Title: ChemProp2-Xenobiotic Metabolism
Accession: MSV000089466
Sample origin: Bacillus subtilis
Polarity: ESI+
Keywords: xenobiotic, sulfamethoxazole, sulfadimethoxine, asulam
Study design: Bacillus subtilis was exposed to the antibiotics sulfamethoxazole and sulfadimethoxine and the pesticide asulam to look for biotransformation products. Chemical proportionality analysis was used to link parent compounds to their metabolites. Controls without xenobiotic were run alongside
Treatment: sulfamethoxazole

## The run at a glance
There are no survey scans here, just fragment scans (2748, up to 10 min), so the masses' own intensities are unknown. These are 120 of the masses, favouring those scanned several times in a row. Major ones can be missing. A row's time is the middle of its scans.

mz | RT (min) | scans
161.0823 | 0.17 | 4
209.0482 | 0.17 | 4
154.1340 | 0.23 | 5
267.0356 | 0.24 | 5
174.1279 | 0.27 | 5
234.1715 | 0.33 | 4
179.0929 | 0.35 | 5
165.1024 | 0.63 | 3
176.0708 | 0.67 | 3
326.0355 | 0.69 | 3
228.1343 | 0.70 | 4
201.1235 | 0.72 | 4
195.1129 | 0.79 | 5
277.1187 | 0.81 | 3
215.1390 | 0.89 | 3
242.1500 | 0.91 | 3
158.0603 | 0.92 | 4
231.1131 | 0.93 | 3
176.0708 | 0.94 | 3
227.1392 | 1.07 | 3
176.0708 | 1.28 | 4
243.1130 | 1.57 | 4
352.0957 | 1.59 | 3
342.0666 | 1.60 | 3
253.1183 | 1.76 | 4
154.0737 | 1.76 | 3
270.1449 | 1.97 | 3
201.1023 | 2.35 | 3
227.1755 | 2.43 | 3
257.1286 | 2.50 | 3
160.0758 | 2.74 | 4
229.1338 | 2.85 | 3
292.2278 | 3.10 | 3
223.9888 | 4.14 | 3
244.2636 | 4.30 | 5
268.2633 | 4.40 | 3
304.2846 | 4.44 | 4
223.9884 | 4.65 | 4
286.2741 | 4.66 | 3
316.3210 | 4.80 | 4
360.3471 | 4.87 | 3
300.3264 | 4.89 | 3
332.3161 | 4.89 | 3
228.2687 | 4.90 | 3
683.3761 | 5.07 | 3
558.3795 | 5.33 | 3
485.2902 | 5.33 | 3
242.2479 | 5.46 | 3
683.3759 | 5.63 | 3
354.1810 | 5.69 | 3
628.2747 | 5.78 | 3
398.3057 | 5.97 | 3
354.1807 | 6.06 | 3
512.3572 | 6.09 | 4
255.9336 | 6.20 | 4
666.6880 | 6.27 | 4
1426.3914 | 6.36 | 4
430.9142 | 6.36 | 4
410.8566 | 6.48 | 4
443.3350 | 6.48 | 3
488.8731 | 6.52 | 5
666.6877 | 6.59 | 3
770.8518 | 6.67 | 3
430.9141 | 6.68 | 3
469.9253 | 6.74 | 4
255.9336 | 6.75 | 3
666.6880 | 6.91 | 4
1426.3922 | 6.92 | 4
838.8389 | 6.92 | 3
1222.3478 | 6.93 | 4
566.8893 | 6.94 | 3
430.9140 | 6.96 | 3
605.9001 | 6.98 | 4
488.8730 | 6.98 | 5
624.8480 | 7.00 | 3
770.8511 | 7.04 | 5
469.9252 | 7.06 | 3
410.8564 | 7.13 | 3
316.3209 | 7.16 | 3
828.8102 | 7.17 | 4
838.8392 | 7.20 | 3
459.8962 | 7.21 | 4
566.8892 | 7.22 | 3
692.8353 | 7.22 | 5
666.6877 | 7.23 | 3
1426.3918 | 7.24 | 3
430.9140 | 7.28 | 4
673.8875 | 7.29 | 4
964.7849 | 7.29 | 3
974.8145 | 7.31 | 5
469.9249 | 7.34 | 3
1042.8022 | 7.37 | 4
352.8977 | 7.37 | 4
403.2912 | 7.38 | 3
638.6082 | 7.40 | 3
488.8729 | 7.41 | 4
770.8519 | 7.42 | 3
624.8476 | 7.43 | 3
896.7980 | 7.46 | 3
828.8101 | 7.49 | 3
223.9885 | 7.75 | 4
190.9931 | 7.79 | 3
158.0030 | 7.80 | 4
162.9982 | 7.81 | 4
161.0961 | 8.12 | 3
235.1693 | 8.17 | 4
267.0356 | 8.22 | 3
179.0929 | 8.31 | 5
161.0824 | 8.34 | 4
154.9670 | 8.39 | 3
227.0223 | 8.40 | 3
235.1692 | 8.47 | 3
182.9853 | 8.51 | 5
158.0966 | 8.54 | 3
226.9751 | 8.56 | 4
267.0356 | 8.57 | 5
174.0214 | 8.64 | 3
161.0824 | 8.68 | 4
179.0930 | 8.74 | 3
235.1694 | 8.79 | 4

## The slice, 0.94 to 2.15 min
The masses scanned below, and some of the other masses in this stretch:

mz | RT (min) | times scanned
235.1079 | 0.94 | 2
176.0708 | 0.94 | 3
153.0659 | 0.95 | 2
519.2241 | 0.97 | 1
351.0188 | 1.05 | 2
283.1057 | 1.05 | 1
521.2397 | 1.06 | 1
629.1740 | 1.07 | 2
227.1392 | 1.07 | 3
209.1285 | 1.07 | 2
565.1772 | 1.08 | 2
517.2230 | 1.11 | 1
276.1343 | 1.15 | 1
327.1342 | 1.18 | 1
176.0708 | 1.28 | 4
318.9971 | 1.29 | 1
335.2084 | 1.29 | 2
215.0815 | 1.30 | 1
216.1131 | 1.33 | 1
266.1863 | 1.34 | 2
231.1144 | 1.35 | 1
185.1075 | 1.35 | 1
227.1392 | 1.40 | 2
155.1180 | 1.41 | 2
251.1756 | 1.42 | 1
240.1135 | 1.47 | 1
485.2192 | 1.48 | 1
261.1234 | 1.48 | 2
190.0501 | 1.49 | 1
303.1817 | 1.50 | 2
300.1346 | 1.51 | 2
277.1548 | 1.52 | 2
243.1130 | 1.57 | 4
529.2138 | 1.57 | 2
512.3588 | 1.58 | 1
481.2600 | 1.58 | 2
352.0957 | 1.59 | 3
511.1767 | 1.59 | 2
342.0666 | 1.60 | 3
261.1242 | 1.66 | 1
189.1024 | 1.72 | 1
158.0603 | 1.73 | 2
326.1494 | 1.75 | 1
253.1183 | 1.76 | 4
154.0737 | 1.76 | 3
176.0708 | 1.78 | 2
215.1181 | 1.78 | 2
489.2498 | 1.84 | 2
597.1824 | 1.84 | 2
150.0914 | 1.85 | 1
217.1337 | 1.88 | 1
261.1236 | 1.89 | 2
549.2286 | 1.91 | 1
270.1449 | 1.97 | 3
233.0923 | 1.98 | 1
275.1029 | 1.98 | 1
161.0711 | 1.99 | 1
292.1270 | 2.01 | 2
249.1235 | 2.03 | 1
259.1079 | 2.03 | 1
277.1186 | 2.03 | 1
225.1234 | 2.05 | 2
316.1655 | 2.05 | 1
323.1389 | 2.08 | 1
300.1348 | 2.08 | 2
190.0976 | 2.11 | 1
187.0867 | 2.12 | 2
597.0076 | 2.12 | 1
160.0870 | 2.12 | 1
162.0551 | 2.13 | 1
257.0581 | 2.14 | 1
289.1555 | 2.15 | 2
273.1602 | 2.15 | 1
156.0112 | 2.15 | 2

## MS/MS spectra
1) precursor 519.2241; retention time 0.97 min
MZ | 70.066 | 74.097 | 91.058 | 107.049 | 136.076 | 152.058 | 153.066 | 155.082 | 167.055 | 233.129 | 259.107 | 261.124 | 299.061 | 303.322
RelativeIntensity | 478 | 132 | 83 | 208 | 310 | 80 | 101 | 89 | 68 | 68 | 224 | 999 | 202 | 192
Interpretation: Likely formula C28H30N4O6 ([M+H]+, ion C28H31N4O6+). Likely class: Carboxylic acids and derivatives.

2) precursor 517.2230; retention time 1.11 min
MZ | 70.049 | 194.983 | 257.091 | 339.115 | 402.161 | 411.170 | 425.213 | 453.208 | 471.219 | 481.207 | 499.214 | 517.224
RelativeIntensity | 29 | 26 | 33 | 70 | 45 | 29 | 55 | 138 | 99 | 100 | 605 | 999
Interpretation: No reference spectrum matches. Formula: undetermined. Precursor loses H2O to 499.214, CH2O2 to 471.219, CH2O2 + H2O to 453.208.

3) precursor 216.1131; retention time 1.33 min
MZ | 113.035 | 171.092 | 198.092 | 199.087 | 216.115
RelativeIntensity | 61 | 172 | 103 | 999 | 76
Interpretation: Likely formula C12H13N3O ([M+H]+, ion C12H14N3O+).

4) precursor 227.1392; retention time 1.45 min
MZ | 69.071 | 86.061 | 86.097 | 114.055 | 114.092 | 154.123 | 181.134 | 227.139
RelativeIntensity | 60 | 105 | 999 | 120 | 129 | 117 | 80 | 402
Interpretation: Likely formula C11H18N2O3 ([M+H]+, ion C11H19N2O3+). Likely class: Carboxylic acids and derivatives.
Possible structures for C11H18N2O3 [M+H]+ (probability): 0.15 cyclo(L-Leu-L-4-Hyp), CC(C)CC1NC(=O)C2CC(O)CN2C1=O | 0.11 CC(C)CC1NC(=O)C2C(O)CCN2C1=O | 0.06 CCC(C)C1NC(=O)C2CC(O)CN2C1=O | 0.04 CCC(C)C1NC(=O)C2C(O)CCN2C1=O | 0.03 CC(C)CC1N=C(O)C2CCC(O)N2C1=O | 0.61 none of these

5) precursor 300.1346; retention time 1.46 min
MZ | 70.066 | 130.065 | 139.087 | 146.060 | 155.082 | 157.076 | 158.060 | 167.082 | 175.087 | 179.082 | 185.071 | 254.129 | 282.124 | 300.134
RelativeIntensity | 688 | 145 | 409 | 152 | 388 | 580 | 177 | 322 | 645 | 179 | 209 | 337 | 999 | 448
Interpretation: Tentatively O=C1C2CC3(O)c4ccccc4NC3N2C(=O)C2CCCN12 or a related isomer (C16H17N3O3, [M+H]+). Likely class: Indoles and derivatives.

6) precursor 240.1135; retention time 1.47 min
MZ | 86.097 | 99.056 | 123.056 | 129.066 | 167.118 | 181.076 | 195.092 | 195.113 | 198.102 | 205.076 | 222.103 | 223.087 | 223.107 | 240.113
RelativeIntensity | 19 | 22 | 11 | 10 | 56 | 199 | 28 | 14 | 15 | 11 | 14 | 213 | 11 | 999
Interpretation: Likely formula C14H13N3O ([M+H]+, ion C14H14N3O+).

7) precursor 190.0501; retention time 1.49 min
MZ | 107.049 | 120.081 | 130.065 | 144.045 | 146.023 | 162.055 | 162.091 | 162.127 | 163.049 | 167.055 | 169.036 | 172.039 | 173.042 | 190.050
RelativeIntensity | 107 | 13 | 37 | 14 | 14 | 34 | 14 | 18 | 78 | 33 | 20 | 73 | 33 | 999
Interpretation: Likely formula C10H7NO3 ([M+H]+, ion C10H8NO3+).

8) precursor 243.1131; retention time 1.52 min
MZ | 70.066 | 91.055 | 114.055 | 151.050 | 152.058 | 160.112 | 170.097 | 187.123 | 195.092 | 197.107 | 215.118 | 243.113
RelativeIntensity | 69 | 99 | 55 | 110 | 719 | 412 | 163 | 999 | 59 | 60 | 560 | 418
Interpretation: Ion formula C14H15N2O2+; adduct and structure open.

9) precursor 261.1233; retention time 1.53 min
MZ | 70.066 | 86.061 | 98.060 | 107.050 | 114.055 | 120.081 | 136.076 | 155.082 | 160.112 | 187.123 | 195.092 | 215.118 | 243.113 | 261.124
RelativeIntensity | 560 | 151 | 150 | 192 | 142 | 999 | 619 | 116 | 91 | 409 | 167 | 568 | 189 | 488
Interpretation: Likely formula C14H16N2O3 ([M+H]+, ion C14H17N2O3+). Likely class: Carboxylic acids and derivatives.
Possible structures for C14H16N2O3 [M+H]+ (probability): 0.18 cyclo(-L-Phe-D-6-Hyp), O=C1C(Cc2ccccc2)N=C(O)C2(O)CCCN12 | 0.13 cyclo(Phe-4-Hyp), O=C1C(Cc2ccccc2)N=C(O)C2CC(O)CN12 | 0.13 cyclo(tyrosyl-prolyl), O=C1NC(Cc2ccc(O)cc2)C(=O)N2CCCC12 | 0.05 O=C1NC(Cc2ccccc2)C(=O)N2CCC(O)C12 | 0.04 3S-hydroxylcyclo(S-Pro-S-Phe), O=C1NC(Cc2ccccc2)C(=O)N2C(O)CCC12 | 0.47 none of these

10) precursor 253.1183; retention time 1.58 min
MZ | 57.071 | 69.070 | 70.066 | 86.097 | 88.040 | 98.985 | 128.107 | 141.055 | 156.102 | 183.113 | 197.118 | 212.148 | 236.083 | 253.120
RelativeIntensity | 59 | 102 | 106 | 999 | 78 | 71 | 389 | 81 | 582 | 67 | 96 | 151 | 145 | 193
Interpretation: Ion formula C12H17N2O4+; adduct and structure open. Likely class: Carboxylic acids and derivatives.

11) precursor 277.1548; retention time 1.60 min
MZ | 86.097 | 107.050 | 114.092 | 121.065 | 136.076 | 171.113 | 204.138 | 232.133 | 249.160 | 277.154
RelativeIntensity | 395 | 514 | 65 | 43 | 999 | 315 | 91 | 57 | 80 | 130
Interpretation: [M+H]+ of Cyclo(Tyr-Leu) (C15H20N2O3); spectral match. CC(C)CC1NC(=O)C(Cc2ccc(O)cc2)NC1=O Isomers are not excluded. Belongs to Organic acids and derivatives / Carboxylic acids and derivatives.

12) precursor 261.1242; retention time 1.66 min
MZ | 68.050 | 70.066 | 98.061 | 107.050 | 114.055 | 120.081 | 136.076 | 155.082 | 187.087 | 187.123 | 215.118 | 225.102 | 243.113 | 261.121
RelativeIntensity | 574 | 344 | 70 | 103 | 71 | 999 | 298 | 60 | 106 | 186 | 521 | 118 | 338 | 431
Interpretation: Likely formula C14H16N2O3 ([M+H]+, ion C14H17N2O3+).
Possible structures for C14H16N2O3 [M+H]+ (probability): 0.16 cyclo(-L-Phe-D-6-Hyp), O=C1C(Cc2ccccc2)N=C(O)C2(O)CCCN12 | 0.06 cyclo(Phe-4-Hyp), O=C1C(Cc2ccccc2)N=C(O)C2CC(O)CN12 | 0.05 O=C(O)C(Cc1ccccc1)NC(=O)C1CC=CN1 (in silico) | 0.05 3S-hydroxylcyclo(S-Pro-S-Phe), O=C1NC(Cc2ccccc2)C(=O)N2C(O)CCC12 | 0.68 none of these

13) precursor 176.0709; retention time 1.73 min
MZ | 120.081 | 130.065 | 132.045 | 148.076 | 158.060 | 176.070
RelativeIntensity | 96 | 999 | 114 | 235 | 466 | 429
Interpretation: Likely formula C10H9NO2 ([M+H]+, ion C10H10NO2+).

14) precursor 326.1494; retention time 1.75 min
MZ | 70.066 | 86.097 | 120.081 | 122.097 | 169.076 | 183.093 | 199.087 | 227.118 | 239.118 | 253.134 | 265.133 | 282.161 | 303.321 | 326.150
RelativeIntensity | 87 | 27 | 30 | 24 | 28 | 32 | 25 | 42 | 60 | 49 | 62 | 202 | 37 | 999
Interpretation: Likely formula C18H19N3O3 ([M+H]+, ion C18H20N3O3+).

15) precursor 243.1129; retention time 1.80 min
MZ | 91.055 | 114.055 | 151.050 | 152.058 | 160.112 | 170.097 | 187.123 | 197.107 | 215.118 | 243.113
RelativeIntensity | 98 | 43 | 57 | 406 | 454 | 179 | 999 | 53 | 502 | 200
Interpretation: Ion formula C14H15N2O2+; adduct and structure open.

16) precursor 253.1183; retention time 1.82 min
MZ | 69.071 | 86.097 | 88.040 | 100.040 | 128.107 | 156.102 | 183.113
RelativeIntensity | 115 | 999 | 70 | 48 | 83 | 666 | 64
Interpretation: Ion formula C12H17N2O4+; adduct and structure open. Likely class: Carboxylic acids and derivatives.

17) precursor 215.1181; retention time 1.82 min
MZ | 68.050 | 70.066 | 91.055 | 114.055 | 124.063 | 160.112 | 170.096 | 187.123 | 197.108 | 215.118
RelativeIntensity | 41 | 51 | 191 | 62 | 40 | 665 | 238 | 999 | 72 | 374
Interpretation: Ion formula C13H15N2O+; adduct and structure open.

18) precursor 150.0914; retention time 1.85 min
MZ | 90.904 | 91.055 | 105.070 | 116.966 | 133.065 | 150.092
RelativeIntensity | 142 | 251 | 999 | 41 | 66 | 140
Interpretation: Ion formula C9H12NO+; adduct and structure open. Likely class: Benzene and substituted derivatives.

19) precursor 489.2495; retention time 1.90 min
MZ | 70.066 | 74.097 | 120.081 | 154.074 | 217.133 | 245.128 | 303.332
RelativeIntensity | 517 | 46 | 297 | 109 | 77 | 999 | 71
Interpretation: Ion formula C28H33N4O4+; adduct and structure open. Likely class: Carboxylic acids and derivatives.

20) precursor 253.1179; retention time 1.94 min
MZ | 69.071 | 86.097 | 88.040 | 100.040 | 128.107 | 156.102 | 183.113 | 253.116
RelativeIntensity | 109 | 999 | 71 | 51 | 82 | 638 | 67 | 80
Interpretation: Ion formula C12H17N2O4+; adduct and structure open. Likely class: Carboxylic acids and derivatives.

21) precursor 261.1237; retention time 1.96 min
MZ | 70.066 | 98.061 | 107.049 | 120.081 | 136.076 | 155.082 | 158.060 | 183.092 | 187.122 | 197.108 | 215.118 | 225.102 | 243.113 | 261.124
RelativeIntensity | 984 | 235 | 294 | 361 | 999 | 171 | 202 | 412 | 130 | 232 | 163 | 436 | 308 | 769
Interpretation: cyclo(tyrosyl-prolyl), O=C1NC(Cc2ccc(O)cc2)C(=O)N2CCCC12 or a close isomer (C14H16N2O3, [M+H]+).
Possible structures for C14H16N2O3 [M+H]+ (probability): 0.26 cyclo(tyrosyl-prolyl), O=C1NC(Cc2ccc(O)cc2)C(=O)N2CCCC12 | 0.04 cyclo(-L-Phe-D-6-Hyp), O=C1C(Cc2ccccc2)N=C(O)C2(O)CCCN12 | 0.70 none of these

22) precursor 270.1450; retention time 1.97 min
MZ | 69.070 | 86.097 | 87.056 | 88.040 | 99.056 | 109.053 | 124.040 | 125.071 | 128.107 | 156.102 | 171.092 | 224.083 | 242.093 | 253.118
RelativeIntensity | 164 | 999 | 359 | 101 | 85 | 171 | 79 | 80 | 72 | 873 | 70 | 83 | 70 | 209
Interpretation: Ion formula C12H20N3O4+; adduct and structure open. Likely class: Carboxylic acids and derivatives.

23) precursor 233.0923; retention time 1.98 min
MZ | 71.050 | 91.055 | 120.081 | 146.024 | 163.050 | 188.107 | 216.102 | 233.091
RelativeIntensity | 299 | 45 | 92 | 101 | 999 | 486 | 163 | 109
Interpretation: Likely formula C12H12N2O3 ([M+H]+, ion C12H13N2O3+).

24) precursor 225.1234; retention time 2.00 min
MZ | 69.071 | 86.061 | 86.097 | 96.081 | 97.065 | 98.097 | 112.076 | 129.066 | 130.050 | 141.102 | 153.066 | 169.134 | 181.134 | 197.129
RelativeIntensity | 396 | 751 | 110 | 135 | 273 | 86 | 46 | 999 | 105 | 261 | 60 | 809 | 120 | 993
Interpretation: Ion formula C11H17N2O3+; adduct and structure open.

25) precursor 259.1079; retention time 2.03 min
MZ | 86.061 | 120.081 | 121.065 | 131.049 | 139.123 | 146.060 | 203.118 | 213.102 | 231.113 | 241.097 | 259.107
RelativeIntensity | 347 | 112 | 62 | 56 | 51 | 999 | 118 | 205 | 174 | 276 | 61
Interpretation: Ion formula C14H15N2O3+; adduct and structure open.

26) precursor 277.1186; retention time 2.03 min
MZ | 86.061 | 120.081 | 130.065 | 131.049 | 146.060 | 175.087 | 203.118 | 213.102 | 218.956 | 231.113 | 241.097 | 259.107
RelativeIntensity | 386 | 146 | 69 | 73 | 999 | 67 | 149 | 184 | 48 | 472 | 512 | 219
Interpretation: Likely formula C14H16N2O4 ([M+H]+, ion C14H17N2O4+).
Possible structures for C14H16N2O4 [M+H]+ (probability): 0.12 O=C(O)CCCN1C(=O)NC(Cc2ccccc2)C1=O (in silico) | 0.88 none of these

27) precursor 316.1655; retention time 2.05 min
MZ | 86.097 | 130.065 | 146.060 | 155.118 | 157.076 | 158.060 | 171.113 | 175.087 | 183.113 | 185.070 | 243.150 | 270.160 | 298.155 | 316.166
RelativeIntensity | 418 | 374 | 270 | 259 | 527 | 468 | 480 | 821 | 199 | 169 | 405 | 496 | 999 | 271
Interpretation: Level 2: C17H21N3O3 | [M+H]+ | CC(C)CC1NC(=O)C2CC3(O)c4ccccc4NC3N2C1=O No standard was run, so an isomer is possible. Class: Organoheterocyclic compounds / Indoles and derivatives.

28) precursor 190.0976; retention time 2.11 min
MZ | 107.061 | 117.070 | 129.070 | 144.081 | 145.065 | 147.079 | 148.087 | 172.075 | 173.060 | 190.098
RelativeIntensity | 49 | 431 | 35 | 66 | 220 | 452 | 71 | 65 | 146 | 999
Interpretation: Likely formula C10H11N3O ([M+H]+, ion C10H12N3O+).

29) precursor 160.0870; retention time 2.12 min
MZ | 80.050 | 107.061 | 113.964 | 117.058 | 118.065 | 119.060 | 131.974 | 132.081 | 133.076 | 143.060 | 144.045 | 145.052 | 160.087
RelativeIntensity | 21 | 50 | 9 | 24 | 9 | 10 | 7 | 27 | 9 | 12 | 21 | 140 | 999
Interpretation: Likely formula C9H9N3 ([M+H]+, ion C9H10N3+).

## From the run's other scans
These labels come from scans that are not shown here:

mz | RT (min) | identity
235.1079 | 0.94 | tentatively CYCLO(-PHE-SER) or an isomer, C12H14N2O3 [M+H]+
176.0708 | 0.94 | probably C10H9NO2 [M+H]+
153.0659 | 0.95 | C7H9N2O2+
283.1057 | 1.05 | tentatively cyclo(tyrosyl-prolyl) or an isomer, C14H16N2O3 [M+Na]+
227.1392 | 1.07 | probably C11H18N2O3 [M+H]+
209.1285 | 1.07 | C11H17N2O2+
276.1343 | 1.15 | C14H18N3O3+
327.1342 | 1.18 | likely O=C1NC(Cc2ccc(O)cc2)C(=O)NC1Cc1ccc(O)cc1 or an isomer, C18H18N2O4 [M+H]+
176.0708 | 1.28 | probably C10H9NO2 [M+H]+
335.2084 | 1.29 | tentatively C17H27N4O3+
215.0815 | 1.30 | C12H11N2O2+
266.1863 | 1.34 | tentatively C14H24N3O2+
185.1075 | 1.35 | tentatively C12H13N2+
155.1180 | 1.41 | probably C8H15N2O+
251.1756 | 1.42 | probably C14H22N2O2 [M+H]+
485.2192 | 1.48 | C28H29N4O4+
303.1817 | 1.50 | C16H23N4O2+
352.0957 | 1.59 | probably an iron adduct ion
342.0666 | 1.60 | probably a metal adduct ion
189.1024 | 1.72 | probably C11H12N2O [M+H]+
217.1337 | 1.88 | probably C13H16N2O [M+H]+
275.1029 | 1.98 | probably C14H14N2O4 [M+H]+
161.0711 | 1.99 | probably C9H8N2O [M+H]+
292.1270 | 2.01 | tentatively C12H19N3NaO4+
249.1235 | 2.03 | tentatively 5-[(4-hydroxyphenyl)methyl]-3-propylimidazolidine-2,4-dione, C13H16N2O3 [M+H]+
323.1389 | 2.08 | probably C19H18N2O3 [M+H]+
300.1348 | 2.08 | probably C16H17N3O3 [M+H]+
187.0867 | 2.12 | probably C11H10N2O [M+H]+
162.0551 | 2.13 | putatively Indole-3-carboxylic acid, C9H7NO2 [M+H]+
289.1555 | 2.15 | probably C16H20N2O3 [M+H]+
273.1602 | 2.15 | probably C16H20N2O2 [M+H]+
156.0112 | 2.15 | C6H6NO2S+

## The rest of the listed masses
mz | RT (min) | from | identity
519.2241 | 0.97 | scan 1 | probably C28H30N4O6 [M+H]+
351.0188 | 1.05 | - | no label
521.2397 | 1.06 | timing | probably [2M+H]+ of the molecule that gives 283.1057 (tentatively cyclo(tyrosyl-prolyl) or an isomer)
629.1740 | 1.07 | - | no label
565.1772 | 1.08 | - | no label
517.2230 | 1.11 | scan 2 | no label
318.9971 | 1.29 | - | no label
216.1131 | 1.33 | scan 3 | probably C12H13N3O [M+H]+
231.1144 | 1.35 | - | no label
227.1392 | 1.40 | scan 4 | probably C11H18N2O3 [M+H]+
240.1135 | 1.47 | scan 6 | probably C14H13N3O [M+H]+
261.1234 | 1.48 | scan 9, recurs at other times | probably C14H16N2O3 [M+H]+ (perhaps background, or a peak's tail)
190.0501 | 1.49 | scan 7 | probably C10H7NO3 [M+H]+
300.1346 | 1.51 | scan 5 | tentatively O=C1C2CC3(O)c4ccccc4NC3N2C(=O)C2CCCN12 or an isomer, C16H17N3O3 [M+H]+
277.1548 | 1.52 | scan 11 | putatively Cyclo(Tyr-Leu) or an isomer, C15H20N2O3 [M+H]+
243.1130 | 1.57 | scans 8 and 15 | C14H15N2O2+
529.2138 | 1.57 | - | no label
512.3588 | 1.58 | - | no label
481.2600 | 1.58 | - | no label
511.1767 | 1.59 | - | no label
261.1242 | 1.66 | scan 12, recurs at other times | probably C14H16N2O3 [M+H]+ (perhaps background, or a peak's tail)
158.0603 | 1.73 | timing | probably [M+H-H2O]+ of the molecule that gives 176.0708 (C10H9NO2)
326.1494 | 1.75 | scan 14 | probably C18H19N3O3 [M+H]+
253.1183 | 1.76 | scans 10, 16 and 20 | C12H17N2O4+
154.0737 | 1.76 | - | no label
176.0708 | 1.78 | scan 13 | probably C10H9NO2 [M+H]+
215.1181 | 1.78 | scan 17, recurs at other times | C13H15N2O+ (perhaps background, or a peak's tail)
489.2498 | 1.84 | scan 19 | C28H33N4O4+
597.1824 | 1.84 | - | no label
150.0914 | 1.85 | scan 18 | C9H12NO+
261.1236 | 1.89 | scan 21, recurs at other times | cyclo(tyrosyl-prolyl) or an isomer, C14H16N2O3 [M+H]+ (perhaps background, or a peak's tail)
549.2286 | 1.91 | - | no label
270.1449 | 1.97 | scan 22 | C12H20N3O4+
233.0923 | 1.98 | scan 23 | probably C12H12N2O3 [M+H]+
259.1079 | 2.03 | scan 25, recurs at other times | C14H15N2O3+ (perhaps background, or a peak's tail)
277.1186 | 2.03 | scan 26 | probably C14H16N2O4 [M+H]+
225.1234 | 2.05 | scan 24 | C11H17N2O3+
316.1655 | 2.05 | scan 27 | putatively CC(C)CC1NC(=O)C2CC3(O)c4ccccc4NC3N2C1=O or an isomer, C17H21N3O3 [M+H]+
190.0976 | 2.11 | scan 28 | probably C10H11N3O [M+H]+
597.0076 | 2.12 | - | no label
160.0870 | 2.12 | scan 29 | probably C9H9N3 [M+H]+
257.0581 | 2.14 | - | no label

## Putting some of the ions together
- At 1.05 min, 2 masses probably come from one molecule, tentatively cyclo(tyrosyl-prolyl) or an isomer (C14H16N2O3): 283.1057 [M+Na]+ and 521.2397 [2M+H]+.
- At 1.78 min, 2 masses probably come from one molecule, C10H9NO2: 176.0708 [M+H]+ and 158.0603 [M+H-H2O]+.